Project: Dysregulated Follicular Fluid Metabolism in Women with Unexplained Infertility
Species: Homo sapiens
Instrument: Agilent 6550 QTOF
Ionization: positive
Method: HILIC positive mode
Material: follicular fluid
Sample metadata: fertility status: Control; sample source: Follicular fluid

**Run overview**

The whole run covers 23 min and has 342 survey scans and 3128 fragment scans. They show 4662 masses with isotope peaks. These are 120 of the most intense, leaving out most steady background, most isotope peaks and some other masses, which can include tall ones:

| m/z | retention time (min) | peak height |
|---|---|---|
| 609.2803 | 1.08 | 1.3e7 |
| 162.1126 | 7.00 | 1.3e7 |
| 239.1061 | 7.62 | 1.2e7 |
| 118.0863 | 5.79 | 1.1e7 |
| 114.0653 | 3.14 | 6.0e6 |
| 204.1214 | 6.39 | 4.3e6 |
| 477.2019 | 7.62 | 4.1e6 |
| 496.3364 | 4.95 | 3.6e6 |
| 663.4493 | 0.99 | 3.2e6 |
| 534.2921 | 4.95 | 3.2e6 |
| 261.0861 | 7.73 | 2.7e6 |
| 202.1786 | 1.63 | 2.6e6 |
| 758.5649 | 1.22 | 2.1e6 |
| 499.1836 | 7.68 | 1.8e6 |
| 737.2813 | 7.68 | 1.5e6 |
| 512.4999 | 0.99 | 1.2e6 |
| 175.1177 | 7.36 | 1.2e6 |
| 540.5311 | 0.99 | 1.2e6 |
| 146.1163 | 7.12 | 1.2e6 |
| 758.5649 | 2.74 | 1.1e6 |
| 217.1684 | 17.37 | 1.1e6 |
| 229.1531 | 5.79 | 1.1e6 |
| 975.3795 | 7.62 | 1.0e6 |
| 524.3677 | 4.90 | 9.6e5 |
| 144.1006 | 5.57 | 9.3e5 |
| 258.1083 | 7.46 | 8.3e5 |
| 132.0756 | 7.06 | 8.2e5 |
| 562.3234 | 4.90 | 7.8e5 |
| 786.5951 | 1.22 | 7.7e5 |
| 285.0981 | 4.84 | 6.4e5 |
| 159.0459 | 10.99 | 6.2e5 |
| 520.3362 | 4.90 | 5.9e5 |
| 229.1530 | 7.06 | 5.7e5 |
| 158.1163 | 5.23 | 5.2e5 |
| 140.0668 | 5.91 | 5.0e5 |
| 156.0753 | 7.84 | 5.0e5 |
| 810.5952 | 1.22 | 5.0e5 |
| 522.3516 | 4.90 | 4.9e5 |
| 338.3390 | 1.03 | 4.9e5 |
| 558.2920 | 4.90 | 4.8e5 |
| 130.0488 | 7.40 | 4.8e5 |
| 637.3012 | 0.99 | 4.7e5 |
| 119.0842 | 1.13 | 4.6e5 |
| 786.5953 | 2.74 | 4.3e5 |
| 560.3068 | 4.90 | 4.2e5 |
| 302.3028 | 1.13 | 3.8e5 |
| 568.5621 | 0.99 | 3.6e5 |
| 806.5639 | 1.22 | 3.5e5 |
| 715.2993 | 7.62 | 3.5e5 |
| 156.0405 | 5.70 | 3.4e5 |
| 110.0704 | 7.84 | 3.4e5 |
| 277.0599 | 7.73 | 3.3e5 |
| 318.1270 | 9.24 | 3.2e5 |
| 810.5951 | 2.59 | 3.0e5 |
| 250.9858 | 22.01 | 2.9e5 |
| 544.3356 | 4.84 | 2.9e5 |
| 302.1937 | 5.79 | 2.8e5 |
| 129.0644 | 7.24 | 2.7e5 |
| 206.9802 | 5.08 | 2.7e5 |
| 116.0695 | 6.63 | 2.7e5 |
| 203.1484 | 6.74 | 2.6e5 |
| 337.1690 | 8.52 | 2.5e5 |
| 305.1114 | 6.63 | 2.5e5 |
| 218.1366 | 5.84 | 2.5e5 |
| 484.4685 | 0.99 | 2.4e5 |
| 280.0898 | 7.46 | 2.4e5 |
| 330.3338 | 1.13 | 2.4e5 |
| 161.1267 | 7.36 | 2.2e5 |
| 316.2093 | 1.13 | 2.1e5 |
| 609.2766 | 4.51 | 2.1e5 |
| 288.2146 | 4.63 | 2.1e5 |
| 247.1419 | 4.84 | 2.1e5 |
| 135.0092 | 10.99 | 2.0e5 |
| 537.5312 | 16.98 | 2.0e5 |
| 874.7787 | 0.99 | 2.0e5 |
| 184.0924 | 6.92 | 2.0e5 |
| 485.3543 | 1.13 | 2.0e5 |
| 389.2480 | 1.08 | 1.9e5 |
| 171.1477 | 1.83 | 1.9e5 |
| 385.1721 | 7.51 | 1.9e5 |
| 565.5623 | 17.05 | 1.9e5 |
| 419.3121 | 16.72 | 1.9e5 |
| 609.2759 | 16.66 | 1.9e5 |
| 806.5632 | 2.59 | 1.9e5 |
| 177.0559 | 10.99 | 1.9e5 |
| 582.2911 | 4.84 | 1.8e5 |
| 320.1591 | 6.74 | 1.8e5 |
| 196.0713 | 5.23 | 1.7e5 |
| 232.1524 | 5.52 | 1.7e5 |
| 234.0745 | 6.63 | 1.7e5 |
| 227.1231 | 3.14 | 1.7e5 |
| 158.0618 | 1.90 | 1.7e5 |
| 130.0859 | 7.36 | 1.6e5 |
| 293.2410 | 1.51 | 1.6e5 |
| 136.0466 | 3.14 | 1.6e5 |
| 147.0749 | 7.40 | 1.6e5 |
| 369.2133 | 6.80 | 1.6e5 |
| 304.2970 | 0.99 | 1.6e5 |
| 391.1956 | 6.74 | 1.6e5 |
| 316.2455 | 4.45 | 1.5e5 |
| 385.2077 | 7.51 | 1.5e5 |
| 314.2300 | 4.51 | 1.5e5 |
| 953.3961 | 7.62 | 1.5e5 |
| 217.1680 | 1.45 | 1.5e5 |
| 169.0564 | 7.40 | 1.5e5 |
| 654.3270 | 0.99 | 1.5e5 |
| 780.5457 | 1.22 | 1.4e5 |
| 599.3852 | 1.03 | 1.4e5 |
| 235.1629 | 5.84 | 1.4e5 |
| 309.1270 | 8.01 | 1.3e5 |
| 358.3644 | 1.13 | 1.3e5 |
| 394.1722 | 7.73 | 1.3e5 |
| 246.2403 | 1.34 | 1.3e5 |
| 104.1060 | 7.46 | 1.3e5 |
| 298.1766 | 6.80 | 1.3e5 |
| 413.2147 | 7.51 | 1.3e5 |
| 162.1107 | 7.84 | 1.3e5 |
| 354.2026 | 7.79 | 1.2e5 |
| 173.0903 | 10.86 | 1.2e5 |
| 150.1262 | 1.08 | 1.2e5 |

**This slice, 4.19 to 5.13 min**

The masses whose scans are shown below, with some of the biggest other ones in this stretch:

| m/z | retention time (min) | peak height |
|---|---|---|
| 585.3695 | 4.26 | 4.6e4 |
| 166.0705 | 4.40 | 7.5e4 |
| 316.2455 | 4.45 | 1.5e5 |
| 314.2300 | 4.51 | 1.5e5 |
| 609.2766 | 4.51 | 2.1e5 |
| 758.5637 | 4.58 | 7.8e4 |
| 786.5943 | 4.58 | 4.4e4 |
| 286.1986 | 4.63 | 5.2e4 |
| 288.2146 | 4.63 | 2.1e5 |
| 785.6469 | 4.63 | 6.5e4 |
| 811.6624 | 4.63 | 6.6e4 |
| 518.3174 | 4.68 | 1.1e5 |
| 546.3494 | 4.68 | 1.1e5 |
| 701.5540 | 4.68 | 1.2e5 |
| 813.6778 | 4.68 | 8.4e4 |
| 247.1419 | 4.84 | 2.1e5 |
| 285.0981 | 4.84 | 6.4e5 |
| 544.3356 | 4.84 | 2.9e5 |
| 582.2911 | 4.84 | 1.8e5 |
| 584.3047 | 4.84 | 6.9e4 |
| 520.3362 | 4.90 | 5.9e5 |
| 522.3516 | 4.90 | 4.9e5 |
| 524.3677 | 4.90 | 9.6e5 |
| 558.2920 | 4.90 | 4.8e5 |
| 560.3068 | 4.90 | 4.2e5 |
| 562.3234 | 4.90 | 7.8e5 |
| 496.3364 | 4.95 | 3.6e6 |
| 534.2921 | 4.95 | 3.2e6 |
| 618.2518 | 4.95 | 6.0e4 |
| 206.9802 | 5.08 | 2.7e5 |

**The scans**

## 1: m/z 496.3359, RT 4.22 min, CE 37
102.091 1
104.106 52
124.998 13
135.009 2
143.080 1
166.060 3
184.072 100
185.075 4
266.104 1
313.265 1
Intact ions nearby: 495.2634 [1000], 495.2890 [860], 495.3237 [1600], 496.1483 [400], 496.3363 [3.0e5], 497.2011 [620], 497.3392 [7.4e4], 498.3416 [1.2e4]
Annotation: [M+H]+ of LPC 16:0, C24H50NO7P (rule-based lipid annotation).
Peaks:
  104.106 C5H14NO+
  124.998 C2H6O4P+
  184.072 C5H15NO4P+

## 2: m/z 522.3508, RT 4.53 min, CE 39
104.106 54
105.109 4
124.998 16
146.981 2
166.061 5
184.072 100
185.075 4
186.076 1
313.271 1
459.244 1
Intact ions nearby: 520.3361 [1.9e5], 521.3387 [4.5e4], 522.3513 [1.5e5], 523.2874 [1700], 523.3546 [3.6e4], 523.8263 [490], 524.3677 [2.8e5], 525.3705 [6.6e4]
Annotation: Composition C26H53NO7P+; not identified further. Estimated probability 1.00.
Peaks:
  104.106 C5H14NO+
  124.998 C2H6O4P+
  166.061 C5H13NO3P+
  184.072 C5H15NO4P+

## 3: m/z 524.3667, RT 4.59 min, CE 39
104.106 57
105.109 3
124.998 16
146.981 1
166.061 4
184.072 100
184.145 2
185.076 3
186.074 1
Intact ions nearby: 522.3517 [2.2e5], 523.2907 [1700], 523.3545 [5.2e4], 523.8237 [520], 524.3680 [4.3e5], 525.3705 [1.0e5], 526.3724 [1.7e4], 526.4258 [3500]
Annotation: LPC 18:0, C26H54NO7P, [M+H]+; lysophosphatidylcholine by its class-specific fragments.
Peaks:
  104.106 C5H14NO+
  124.998 C2H6O4P+
  166.061 C5H13NO3P+
  184.072 C5H15NO4P+

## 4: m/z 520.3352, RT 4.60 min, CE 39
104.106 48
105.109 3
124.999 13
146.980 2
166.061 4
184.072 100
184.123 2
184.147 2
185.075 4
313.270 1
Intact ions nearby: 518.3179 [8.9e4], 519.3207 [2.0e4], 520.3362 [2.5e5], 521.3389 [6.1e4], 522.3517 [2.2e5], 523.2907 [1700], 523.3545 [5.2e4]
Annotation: [M+H]+ of LPC 18:2, C26H50NO7P (rule-based lipid annotation). The chain is known only by its carbons and double bonds.
Peaks:
  104.106 C5H14NO+
  124.999 C2H6O4P+
  166.061 C5H13NO3P+
  184.072 C5H15NO4P+

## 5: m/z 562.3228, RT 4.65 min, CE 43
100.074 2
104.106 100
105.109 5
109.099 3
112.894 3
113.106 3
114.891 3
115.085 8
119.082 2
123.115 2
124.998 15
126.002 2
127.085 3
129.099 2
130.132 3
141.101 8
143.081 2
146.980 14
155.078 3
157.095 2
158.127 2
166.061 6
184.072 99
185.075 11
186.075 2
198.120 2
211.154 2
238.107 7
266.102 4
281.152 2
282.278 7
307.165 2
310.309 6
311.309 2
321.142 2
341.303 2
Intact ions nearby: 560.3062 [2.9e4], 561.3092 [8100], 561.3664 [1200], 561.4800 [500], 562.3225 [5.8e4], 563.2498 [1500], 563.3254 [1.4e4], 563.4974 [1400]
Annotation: Elutes with scan 3, and the two masses fit one molecule, C26H54NO7P, as [M+H]+ there and [M+K]+ here. Tentatively the lipid LPC 18:0 (C26H54NO7P, [M+K]+). Another ion of the same compound would help confirm this. Estimated probability 0.63.
Peaks:
  104.106 C5H14NO+
  282.278 C18H36NO+
  310.309 C20H40NO+

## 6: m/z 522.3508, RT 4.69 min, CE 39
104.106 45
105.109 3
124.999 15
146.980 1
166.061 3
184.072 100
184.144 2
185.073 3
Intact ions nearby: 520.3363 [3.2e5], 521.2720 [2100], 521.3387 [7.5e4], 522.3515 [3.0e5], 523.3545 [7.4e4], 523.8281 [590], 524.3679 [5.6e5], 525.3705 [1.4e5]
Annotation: lysophosphatidylcholine; LPC 18:1; C26H52NO7P; [M+H]+.
Peaks:
  104.106 C5H14NO+
  124.999 C2H6O4P+
  184.072 C5H15NO4P+

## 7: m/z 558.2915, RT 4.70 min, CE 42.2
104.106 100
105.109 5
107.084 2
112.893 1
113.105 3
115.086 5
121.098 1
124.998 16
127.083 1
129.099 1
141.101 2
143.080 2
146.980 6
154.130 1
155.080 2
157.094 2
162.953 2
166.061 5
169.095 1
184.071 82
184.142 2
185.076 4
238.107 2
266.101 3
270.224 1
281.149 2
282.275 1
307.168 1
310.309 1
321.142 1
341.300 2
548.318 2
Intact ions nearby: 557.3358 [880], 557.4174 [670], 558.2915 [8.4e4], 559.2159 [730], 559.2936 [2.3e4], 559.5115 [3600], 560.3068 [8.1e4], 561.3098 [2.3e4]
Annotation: Appears at about the same time as scan 4, and together they fit one molecule, C26H50NO7P, as [M+H]+ there and [M+K]+ here. So this ion is probably C26H50KNO7P+.
Peaks:
  104.106 C5H14NO+

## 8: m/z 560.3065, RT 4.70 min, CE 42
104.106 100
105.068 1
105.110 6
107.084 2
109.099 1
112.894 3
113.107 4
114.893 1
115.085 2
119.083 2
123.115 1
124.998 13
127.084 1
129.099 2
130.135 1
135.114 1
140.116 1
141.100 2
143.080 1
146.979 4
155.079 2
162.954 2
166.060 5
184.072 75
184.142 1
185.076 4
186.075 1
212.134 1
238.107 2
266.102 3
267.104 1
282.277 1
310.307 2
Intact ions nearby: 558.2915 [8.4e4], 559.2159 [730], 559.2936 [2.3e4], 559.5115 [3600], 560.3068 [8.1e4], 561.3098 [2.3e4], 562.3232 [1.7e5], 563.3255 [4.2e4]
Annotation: Elutes with scan 6, and together they fit one molecule, C26H52NO7P, as [M+H]+ there and [M+K]+ here. Probably LPC 18:1, C26H52NO7P, as [M+K]+. Another ion of the same compound would help confirm this. Estimated probability 0.84.
Peaks:
  104.106 C5H14NO+
  166.060 C5H13NO3P+

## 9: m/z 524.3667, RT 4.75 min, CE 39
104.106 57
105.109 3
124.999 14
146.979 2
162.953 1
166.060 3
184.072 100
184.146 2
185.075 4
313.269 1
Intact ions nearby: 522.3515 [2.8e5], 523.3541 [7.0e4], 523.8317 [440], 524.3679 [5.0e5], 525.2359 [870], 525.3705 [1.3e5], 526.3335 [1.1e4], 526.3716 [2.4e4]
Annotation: Level 3: LPC 18:0 | C26H54NO7P | [M+H]+.
Peaks:
  104.106 C5H14NO+
  124.999 C2H6O4P+
  184.072 C5H15NO4P+

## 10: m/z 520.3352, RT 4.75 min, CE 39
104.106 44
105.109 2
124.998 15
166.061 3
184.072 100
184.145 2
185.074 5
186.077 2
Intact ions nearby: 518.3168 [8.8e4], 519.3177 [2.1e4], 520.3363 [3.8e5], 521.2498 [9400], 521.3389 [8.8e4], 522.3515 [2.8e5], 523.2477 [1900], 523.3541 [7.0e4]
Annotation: Lipid: LPC 18:2 (C26H50NO7P, [M+H]+).
Peaks:
  104.106 C5H14NO+
  124.998 C2H6O4P+
  184.072 C5H15NO4P+

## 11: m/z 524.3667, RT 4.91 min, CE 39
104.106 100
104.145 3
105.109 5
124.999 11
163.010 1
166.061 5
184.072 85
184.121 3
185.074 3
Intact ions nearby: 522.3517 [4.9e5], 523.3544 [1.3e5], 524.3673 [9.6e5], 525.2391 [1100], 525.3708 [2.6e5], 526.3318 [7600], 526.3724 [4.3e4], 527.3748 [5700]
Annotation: LPC 18:0, C26H54NO7P, [M+H]+; lysophosphatidylcholine by its class-specific fragments.
Peaks:
  104.106 C5H14NO+
  124.999 C2H6O4P+
  166.061 C5H13NO3P+
  184.072 C5H15NO4P+

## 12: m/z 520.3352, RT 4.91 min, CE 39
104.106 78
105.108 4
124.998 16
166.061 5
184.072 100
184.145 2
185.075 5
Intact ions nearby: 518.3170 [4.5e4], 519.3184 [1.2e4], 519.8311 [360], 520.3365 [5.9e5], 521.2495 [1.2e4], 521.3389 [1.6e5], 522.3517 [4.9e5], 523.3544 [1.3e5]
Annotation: lysophosphatidylcholine; LPC 18:2; C26H50NO7P; [M+H]+.
Peaks:
  104.106 C5H14NO+
  124.998 C2H6O4P+
  166.061 C5H13NO3P+
  184.072 C5H15NO4P+

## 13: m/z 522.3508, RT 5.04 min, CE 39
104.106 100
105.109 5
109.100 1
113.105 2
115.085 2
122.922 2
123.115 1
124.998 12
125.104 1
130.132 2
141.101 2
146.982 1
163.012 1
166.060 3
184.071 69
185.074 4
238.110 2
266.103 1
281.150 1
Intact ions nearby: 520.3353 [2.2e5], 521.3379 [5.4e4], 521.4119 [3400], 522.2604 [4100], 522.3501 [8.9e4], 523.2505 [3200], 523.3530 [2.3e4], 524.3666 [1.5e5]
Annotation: Level 3: LPC 18:1 | C26H52NO7P | [M+H]+.
Peaks:
  104.106 C5H14NO+
  124.998 C2H6O4P+
  184.071 C5H15NO4P+

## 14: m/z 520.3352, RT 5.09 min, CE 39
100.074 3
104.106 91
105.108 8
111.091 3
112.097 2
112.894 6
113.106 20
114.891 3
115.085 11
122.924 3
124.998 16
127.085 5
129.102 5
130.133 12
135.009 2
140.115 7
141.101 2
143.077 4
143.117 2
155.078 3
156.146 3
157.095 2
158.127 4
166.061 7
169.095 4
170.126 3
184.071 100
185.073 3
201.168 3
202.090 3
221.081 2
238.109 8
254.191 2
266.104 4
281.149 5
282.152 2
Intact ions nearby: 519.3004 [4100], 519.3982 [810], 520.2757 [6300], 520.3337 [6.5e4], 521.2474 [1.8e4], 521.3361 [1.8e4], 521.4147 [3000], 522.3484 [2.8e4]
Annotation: [M+H]+ of LPC 18:2, C26H50NO7P (rule-based lipid annotation).
Peaks:
  104.106 C5H14NO+
  166.061 C5H13NO3P+
  184.071 C5H15NO4P+
  281.149 C12H26O5P+

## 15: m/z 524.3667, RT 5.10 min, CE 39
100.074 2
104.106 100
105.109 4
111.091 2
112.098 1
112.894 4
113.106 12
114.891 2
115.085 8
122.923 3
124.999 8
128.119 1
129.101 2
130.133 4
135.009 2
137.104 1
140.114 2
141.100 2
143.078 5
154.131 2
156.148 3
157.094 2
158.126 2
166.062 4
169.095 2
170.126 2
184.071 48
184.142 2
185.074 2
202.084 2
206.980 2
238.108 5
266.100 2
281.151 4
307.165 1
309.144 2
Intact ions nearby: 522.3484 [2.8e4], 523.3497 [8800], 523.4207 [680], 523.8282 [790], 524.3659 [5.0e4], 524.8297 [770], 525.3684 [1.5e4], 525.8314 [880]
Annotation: Lipid: LPC 18:0 (C26H54NO7P, [M+H]+).
Peaks:
  104.106 C5H14NO+
  124.999 C2H6O4P+
  166.062 C5H13NO3P+
  184.071 C5H15NO4P+

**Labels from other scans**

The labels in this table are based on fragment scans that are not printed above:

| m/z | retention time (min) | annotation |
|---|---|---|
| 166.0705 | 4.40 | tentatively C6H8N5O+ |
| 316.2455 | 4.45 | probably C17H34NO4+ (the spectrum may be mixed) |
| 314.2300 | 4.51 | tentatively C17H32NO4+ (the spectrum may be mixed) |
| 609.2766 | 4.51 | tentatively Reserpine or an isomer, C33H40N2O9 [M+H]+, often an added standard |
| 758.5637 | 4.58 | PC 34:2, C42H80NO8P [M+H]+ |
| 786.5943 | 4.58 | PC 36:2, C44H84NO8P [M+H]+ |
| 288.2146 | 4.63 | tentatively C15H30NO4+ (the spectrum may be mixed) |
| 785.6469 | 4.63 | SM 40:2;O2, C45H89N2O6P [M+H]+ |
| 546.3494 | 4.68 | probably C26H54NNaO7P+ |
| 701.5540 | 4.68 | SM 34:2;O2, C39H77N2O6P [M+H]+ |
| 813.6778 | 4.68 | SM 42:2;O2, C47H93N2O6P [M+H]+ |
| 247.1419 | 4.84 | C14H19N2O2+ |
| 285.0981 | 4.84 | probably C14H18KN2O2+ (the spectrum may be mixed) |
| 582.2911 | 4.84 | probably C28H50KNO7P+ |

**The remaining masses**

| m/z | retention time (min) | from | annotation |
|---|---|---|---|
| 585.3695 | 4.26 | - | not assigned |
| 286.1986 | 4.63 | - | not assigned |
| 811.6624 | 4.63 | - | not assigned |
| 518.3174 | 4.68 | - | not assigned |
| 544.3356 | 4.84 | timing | probably [M+Na]+ of the molecule that gives 522.3516 (LPC 18:1) |
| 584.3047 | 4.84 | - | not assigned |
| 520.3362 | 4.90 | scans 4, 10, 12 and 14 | LPC 18:2, C26H50NO7P [M+H]+ |
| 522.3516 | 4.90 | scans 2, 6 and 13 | LPC 18:1, C26H52NO7P [M+H]+ |
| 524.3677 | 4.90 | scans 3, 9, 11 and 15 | LPC 18:0, C26H54NO7P [M+H]+ |
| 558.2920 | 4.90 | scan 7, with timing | probably [M+K]+ of the molecule that gives 520.3362 (LPC 18:2) |
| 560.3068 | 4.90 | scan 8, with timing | probably [M+K]+ of the molecule that gives 522.3516 (LPC 18:1) |
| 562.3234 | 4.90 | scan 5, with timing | probably [M+K]+ of the molecule that gives 524.3677 (LPC 18:0) |
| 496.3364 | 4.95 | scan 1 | LPC 16:0, C24H50NO7P [M+H]+ |
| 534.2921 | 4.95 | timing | probably [M+K]+ of the molecule that gives 496.3364 (LPC 16:0) |
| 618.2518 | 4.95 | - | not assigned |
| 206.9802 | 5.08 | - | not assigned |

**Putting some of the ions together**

- At 4.90 min, 2 masses probably come from one molecule, LPC 18:0 (C26H54NO7P): 524.3677 [M+H]+ and 562.3234 [M+K]+.
- At 4.90 min, 2 masses probably come from one molecule, LPC 18:2 (C26H50NO7P): 520.3362 [M+H]+ and 558.2920 [M+K]+.
- At 4.90 min, 3 masses probably come from one molecule, LPC 18:1 (C26H52NO7P): 522.3516 [M+H]+, 544.3356 [M+Na]+ and 560.3068 [M+K]+.
- At 4.95 min, 2 masses probably come from one molecule, LPC 16:0 (C24H50NO7P): 496.3364 [M+H]+ and 534.2921 [M+K]+.